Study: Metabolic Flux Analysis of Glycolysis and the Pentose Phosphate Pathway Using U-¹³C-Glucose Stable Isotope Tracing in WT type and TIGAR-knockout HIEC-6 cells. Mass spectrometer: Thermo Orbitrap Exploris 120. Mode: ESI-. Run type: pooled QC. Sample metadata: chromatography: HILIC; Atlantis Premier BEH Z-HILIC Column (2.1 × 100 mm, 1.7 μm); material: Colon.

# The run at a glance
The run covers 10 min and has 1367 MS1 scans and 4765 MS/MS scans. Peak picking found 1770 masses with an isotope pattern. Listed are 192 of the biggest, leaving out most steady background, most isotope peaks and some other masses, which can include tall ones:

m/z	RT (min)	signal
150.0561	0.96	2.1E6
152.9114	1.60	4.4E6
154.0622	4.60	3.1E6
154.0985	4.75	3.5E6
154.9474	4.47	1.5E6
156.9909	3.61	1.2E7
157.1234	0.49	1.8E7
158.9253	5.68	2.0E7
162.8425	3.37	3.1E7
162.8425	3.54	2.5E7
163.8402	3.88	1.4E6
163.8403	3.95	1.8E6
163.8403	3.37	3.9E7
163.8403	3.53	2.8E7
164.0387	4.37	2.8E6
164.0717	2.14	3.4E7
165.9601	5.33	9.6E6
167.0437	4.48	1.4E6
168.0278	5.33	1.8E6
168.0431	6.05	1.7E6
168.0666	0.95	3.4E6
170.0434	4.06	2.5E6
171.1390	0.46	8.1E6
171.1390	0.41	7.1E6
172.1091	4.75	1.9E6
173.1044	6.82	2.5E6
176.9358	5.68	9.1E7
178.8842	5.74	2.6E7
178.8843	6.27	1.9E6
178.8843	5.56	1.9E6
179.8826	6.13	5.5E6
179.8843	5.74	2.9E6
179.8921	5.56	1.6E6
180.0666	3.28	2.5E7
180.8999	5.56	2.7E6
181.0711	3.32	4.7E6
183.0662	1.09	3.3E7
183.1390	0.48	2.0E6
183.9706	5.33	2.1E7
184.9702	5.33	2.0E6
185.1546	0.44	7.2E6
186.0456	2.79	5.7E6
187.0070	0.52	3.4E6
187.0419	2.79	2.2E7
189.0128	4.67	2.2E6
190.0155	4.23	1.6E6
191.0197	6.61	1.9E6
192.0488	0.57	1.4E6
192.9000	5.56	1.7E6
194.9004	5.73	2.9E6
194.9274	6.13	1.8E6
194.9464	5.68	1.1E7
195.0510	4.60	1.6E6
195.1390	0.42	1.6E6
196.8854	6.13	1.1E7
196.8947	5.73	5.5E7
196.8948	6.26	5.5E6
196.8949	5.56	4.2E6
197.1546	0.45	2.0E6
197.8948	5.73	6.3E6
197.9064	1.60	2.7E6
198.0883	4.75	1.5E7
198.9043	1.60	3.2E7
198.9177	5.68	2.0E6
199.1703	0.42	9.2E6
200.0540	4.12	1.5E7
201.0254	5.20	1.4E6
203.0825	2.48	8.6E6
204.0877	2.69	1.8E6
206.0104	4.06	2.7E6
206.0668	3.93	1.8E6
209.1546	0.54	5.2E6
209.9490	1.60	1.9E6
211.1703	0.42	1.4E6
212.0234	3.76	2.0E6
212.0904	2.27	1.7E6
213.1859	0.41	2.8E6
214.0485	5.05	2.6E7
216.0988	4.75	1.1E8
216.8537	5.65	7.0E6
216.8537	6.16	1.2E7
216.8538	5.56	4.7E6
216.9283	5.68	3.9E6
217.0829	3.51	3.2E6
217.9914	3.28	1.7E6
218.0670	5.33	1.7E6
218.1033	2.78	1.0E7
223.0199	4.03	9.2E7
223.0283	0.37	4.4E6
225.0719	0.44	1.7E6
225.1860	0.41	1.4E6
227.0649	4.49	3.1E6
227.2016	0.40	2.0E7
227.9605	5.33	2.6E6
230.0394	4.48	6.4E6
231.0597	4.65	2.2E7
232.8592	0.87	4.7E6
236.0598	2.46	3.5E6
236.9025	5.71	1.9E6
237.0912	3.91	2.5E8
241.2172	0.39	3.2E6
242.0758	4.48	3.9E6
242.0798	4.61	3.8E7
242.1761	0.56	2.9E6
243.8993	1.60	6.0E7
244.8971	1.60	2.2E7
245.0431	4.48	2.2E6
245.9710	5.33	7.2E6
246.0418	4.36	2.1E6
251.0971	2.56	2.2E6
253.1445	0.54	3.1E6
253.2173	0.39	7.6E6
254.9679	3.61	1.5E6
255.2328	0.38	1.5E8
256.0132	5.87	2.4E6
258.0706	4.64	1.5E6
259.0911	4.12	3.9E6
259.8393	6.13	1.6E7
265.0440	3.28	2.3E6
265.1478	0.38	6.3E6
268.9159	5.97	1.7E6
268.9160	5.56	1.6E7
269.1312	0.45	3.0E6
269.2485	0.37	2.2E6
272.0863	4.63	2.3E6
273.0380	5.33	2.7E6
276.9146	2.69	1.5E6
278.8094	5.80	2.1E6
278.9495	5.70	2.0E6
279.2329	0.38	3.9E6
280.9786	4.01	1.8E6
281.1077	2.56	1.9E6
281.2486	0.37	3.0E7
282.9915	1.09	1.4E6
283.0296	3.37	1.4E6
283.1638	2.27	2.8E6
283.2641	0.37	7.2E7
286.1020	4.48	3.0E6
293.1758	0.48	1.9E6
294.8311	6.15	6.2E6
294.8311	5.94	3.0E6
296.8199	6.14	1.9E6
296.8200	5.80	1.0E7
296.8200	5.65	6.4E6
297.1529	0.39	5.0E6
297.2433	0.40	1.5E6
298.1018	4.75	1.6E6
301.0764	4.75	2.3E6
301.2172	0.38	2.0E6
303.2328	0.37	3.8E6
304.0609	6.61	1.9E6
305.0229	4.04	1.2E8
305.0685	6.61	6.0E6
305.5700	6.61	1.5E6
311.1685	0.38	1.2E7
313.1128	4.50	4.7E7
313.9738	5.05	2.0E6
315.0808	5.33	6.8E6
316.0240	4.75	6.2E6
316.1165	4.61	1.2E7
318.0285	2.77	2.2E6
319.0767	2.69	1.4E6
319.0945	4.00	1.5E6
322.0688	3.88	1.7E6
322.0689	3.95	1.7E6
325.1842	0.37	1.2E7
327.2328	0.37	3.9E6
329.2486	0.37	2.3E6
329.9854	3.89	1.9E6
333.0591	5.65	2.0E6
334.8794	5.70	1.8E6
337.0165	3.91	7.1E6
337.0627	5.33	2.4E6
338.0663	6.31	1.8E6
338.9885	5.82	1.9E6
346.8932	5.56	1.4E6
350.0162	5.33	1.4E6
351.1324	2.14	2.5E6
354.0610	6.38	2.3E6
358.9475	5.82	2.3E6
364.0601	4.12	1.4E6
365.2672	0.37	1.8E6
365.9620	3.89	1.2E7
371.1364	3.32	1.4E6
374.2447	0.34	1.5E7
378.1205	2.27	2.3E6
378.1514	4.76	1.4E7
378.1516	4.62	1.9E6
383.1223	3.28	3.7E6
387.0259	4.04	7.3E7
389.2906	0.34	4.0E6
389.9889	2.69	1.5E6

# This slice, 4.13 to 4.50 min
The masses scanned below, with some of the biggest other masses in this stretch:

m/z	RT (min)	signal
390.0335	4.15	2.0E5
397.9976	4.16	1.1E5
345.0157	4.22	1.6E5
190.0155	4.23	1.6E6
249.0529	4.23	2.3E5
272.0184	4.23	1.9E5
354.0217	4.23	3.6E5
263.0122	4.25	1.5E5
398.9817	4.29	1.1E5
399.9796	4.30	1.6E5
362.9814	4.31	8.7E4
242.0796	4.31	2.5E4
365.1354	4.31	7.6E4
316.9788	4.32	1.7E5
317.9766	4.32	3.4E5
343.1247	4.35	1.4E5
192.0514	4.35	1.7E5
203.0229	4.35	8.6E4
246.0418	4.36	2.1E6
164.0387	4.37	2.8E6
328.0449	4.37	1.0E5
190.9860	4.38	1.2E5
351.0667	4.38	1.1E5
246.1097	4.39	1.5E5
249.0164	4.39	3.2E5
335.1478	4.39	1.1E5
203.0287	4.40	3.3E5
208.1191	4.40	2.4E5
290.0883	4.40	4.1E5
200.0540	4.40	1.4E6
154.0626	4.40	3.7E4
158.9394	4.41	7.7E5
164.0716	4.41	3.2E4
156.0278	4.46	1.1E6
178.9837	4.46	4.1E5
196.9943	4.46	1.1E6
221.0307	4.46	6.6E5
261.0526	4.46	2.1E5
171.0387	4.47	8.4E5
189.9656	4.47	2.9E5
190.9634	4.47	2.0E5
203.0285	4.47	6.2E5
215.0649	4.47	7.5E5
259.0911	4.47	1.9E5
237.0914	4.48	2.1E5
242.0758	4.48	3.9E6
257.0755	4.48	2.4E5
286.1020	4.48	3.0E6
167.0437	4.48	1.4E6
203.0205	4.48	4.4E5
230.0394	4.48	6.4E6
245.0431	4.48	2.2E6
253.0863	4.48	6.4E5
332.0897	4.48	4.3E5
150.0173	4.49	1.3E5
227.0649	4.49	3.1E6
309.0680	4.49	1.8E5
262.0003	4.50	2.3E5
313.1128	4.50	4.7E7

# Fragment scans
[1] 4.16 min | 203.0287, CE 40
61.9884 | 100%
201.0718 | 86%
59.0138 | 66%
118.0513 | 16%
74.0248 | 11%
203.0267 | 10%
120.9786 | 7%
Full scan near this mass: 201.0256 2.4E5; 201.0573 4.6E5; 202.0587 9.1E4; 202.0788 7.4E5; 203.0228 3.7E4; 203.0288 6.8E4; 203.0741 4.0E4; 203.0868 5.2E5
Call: Unassigned. The spectrum may be mixed.

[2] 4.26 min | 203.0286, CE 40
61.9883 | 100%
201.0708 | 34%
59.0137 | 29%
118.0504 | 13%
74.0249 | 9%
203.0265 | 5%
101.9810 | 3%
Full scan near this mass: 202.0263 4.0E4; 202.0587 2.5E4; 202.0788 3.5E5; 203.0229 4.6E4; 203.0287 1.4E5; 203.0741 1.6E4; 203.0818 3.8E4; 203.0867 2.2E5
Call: Not annotated. The spectrum may be mixed.

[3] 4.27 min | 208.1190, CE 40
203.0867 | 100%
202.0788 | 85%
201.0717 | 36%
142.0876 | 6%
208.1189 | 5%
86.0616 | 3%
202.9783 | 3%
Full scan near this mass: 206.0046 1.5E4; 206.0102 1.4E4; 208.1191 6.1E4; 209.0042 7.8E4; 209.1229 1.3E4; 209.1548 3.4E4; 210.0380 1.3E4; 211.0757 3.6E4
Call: Ion formula probably C8H18NO5-. Much of the strong signal is not assigned to this ion.

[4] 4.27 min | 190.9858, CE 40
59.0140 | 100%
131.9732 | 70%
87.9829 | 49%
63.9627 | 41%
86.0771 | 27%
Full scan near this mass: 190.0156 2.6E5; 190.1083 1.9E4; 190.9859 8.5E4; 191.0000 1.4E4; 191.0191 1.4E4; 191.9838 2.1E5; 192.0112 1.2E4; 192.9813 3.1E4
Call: Reads as inorganic or metal-containing ion. A better scan would help confirm this. Confidence 0.78.

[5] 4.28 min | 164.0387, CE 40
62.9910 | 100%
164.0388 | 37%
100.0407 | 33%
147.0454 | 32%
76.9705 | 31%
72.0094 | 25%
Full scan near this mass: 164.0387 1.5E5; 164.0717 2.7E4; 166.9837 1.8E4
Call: Likely Methionine sulfoxide, C[S+]([O-])CCC(N)C(=O)O (C5H11NO3S, [M-H]-). Confidence 0.86.
Chance of each structure for C5H11NO3S [M-H]-: Methionine sulfoxide, C[S+]([O-])CCC(N)C(=O)O: 86%; something else: 14%
Annotated peaks: 62.9910 CH3OS- loss of C4H7NO2; 72.0094 C2H2NO2- loss of C3H8OS; 76.9705 CHO2S- loss of C4H9NO; 100.0407 C4H6NO2- from *CCC(N)C(=O)O; 164.0388 C5H10NO3S- precursor

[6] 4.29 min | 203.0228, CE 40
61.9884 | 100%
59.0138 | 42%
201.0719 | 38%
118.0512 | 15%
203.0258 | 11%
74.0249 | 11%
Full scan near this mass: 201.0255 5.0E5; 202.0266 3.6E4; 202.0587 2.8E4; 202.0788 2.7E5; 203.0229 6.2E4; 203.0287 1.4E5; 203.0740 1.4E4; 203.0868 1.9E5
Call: Unknown. The spectrum may be mixed.

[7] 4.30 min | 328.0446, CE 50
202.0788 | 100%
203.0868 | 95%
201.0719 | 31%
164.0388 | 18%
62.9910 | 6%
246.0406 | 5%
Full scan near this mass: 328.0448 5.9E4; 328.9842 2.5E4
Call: Candidate ion formulas, none certain: C17H11FNO3S-, score 0.37.

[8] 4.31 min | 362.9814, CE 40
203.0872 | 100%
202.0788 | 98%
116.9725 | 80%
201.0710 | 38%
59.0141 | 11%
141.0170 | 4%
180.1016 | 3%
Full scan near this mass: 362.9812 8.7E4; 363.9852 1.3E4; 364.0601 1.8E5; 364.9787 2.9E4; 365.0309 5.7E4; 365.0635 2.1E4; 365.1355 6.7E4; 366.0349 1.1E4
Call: Probably not a sample metabolite as such: salt cluster ion, C8H12O8ClNa4-. Confidence 0.79.

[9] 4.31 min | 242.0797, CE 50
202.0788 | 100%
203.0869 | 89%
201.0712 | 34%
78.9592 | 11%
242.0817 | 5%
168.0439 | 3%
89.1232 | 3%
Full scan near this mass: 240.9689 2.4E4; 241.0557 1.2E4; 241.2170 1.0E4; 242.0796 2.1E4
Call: Ion formula probably C7H17NO6P-. The call may need more than this one scan. Much of the strong signal is not assigned to this ion.

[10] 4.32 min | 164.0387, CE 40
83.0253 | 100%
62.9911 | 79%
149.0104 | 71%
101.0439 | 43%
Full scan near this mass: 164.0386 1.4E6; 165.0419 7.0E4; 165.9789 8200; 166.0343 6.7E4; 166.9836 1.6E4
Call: C5H10NO3S-; most likely C5H11NO3S as [M-H]-. No structure assigned. Much of the strong signal is not assigned to this ion.

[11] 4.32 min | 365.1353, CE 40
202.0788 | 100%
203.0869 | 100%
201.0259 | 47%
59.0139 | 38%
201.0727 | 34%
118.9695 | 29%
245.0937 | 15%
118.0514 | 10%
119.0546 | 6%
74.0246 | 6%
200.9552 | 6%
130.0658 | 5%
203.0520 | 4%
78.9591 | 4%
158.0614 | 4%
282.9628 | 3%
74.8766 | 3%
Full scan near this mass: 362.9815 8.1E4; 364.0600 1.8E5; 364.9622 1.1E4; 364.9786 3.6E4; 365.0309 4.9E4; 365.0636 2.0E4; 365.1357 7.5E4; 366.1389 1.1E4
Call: Ion formula probably C17H21N2O7-. Confidence 0.51. The spectrum may be mixed.
Annotated peaks: 59.0139 C2H3O2-; 74.0246 C2H4NO2-; 118.0514 C4H8NO3-; 130.0658 C9H8N-; 245.0937 C13H13N2O3- loss of C4H8O4

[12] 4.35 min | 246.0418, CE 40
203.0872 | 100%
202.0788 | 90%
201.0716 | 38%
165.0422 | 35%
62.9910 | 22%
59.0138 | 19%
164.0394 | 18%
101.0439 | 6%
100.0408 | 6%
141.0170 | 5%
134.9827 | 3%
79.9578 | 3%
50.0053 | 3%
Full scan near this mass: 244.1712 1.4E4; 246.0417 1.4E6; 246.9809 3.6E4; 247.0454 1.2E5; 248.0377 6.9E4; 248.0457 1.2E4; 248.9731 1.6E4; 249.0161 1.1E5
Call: Appears at about the same time as scan 5, and the two masses fit one molecule, C5H11NO3S, as [M-H]- there and [M-H+CH3COONa]- here. From this scan alone: Not annotated.

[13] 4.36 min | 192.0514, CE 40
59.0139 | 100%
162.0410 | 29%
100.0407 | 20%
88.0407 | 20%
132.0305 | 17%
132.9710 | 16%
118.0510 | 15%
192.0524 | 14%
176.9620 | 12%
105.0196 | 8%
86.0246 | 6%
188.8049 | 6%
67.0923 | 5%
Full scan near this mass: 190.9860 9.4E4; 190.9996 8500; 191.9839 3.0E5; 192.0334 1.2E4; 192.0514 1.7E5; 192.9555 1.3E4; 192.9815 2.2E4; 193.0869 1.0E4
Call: Composition C6H10NO6-; not identified further. Confidence 0.99. Likely class: Carboxylic acids and derivatives.
Annotated peaks: 59.0139 C2H3O2- loss of C4H7NO4; 86.0246 C3H4NO2- loss of C3H6O4; 88.0407 C3H6NO2- loss of C3H4O4; 100.0407 C4H6NO2- loss of C2H4O4; 105.0196 C3H5O4- loss of C3H5NO2; 118.0510 C4H8NO3- loss of C2H2O3; 132.0305 C4H6NO4- loss of C2H4O2; 162.0410 C5H8NO5- loss of CH2O; 192.0524 C6H10NO6- precursor

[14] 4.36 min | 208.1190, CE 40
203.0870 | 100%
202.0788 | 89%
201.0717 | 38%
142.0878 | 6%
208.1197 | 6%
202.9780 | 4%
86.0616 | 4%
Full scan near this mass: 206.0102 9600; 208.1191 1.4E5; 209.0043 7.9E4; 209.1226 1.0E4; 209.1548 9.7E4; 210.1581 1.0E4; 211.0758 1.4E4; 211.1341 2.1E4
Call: Ion formula probably C8H18NO5-. Much of the strong signal is not assigned to this ion.

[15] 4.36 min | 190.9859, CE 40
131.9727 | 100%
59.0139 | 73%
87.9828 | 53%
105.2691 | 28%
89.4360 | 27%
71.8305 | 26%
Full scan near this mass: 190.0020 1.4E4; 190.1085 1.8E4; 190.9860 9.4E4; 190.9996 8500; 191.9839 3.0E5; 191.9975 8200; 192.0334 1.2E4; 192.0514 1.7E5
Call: Reads as inorganic or metal-containing ion. Confidence 0.80.

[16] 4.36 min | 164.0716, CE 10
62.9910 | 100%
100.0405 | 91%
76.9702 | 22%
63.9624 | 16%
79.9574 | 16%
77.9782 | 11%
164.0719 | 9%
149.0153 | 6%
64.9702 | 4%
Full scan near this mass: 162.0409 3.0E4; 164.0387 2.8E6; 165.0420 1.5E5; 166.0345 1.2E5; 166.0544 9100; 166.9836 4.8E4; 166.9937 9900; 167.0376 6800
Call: Composition C9H10NO2-; not identified further. The spectrum may be mixed.

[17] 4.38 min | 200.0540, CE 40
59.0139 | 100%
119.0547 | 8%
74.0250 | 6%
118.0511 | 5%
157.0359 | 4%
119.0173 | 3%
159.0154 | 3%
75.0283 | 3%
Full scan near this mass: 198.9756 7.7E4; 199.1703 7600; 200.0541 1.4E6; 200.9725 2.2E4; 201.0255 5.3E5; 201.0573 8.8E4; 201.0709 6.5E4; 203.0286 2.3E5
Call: C6H11NNaO5-; most likely C6H13NO5 as [M+Na-2H]-. No structure assigned. Another ion of the same compound would help confirm this. Confidence 0.87.
Annotated peaks: 59.0139 C2H3O2- loss of C4H8NNaO3; 74.0250 C2H4NO2- loss of C4H7NaO3; 118.0511 C4H8NO3- loss of C2H3NaO2

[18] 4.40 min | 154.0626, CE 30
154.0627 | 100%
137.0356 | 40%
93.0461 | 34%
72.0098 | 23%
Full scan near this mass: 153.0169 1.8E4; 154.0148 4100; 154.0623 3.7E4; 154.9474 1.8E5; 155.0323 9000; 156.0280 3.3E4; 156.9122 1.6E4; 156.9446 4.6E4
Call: Composition C6H8N3O2-; not identified further. Confidence 1.00. Likely class: Carboxylic acids and derivatives.
Annotated peaks: 72.0098 C2H2NO2- loss of C4H6N2; 93.0461 C5H5N2- loss of CH3NO2; 137.0356 C6H5N2O2- loss of NH3; 154.0627 C6H8N3O2- precursor

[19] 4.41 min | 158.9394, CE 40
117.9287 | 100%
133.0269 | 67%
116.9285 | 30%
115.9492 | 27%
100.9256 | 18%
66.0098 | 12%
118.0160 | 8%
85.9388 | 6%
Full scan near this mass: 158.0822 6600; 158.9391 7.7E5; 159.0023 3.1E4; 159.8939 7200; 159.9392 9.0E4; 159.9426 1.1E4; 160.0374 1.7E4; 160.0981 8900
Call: Reads as inorganic or metal-containing ion. Confidence 0.80.

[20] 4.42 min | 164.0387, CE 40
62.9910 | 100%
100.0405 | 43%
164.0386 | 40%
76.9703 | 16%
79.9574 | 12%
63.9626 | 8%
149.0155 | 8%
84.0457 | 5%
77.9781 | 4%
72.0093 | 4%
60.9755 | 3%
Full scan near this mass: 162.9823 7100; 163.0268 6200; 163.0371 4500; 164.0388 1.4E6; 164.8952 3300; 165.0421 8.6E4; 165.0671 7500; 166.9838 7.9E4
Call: C5H11NO3S, [M-H]-: Methionine sulfoxide or an isomer (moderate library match). CS(=O)CCC(N)C(=O)O. Belongs to Organic acids and derivatives > Carboxylic acids and derivatives.
Annotated peaks: 60.9755 CHOS- loss of C4H9NO2; 62.9910 CH3OS- loss of C4H7NO2; 72.0093 C2H2NO2- loss of C3H8OS; 76.9703 CHO2S- loss of C4H9NO; 100.0405 C4H6NO2- loss of CH4OS; 164.0386 C5H10NO3S- precursor

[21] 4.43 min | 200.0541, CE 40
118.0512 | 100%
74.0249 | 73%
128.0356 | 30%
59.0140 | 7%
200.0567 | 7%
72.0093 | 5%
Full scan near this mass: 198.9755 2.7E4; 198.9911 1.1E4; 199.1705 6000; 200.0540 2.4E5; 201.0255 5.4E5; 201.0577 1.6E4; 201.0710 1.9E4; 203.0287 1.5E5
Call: Composition C6H11NNaO5-; not identified further. Another ion of the same compound would help confirm this. Confidence 0.93.
Annotated peaks: 59.0140 C2H3O2- loss of C4H8NNaO3; 72.0093 C2H2NO2- loss of C4H9NaO3; 74.0249 C2H4NO2- loss of C4H7NaO3; 118.0512 C4H8NO3- loss of C2H3NaO2; 128.0356 C5H6NO3-

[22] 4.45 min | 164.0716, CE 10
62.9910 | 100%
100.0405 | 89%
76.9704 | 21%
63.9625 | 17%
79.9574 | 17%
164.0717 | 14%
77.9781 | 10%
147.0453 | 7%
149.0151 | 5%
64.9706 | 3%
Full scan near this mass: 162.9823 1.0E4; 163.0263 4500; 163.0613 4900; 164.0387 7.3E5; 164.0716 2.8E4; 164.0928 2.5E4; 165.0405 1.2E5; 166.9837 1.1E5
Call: Composition C9H10NO2-; not identified further. The spectrum may be mixed.

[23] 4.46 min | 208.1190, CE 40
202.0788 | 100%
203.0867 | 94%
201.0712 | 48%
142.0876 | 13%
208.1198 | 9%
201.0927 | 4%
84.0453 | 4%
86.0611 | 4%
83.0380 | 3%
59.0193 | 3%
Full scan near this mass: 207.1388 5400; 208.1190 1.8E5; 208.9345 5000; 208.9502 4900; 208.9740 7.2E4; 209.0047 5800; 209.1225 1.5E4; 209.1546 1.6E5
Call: Ion formula probably C8H18NO5-. Much of the strong signal is not assigned to this ion.

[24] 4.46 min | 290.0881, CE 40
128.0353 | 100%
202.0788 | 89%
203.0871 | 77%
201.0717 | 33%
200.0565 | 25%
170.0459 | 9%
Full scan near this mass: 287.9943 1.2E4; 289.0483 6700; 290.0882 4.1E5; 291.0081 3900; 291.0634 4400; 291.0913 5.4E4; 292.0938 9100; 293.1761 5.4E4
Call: Ion formula probably C11H16NO8-. The call may need more than this one scan. Much of the strong signal is not assigned to this ion.

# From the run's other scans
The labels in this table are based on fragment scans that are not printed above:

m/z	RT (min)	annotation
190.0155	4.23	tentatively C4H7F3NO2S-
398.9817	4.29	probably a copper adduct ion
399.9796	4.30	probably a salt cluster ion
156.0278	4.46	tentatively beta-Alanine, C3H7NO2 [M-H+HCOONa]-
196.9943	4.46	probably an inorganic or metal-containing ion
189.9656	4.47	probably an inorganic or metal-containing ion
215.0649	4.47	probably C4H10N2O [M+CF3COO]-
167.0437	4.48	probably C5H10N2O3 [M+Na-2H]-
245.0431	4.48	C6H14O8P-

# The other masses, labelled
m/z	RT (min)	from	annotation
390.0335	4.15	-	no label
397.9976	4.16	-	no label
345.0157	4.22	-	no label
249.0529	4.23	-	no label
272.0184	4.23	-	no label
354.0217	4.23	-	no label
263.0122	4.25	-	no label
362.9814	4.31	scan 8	probably a salt cluster ion
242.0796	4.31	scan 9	tentatively C7H17NO6P- (the spectrum may be mixed)
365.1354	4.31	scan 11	tentatively C17H21N2O7- (the spectrum may be mixed)
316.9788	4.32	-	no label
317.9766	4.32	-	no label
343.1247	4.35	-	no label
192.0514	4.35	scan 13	C6H10NO6-
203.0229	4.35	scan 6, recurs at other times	no label (perhaps background, or a peak's tail)
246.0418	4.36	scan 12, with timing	probably [M-H+CH3COONa]- of the molecule that gives 164.0387 (likely Methionine sulfoxide)
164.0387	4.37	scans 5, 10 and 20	likely Methionine sulfoxide, C5H11NO3S [M-H]-
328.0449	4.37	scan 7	no label
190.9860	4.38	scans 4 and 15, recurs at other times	probably an inorganic or metal-containing ion (perhaps background, or a peak's tail)
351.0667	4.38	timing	probably [2M+Na-2H]- of the molecule that gives 164.0387 (likely Methionine sulfoxide)
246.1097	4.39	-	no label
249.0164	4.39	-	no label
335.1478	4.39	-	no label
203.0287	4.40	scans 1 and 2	no label
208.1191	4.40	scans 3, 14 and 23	tentatively C8H18NO5- (the spectrum may be mixed)
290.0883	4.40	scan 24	tentatively C11H16NO8- (the spectrum may be mixed)
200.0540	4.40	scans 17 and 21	probably C6H13NO5 [M+Na-2H]-
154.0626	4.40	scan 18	C6H8N3O2-
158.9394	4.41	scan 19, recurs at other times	probably an inorganic or metal-containing ion (perhaps background, or a peak's tail)
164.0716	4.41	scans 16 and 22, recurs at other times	probably C9H10NO2- (the spectrum may be mixed) (perhaps background, or a peak's tail)
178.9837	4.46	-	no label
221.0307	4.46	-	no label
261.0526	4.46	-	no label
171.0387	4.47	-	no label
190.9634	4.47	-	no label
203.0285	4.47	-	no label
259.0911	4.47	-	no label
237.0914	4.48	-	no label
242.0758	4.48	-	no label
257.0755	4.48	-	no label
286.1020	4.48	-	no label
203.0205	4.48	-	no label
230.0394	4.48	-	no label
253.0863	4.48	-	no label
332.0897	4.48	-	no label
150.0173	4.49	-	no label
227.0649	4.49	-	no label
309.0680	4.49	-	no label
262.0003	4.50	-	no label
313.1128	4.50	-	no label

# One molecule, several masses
- At 4.37 min, 3 masses probably come from one molecule, likely Methionine sulfoxide (C5H11NO3S): 164.0387 [M-H]-, 246.0418 [M-H+CH3COONa]- and 351.0667 [2M+Na-2H]-.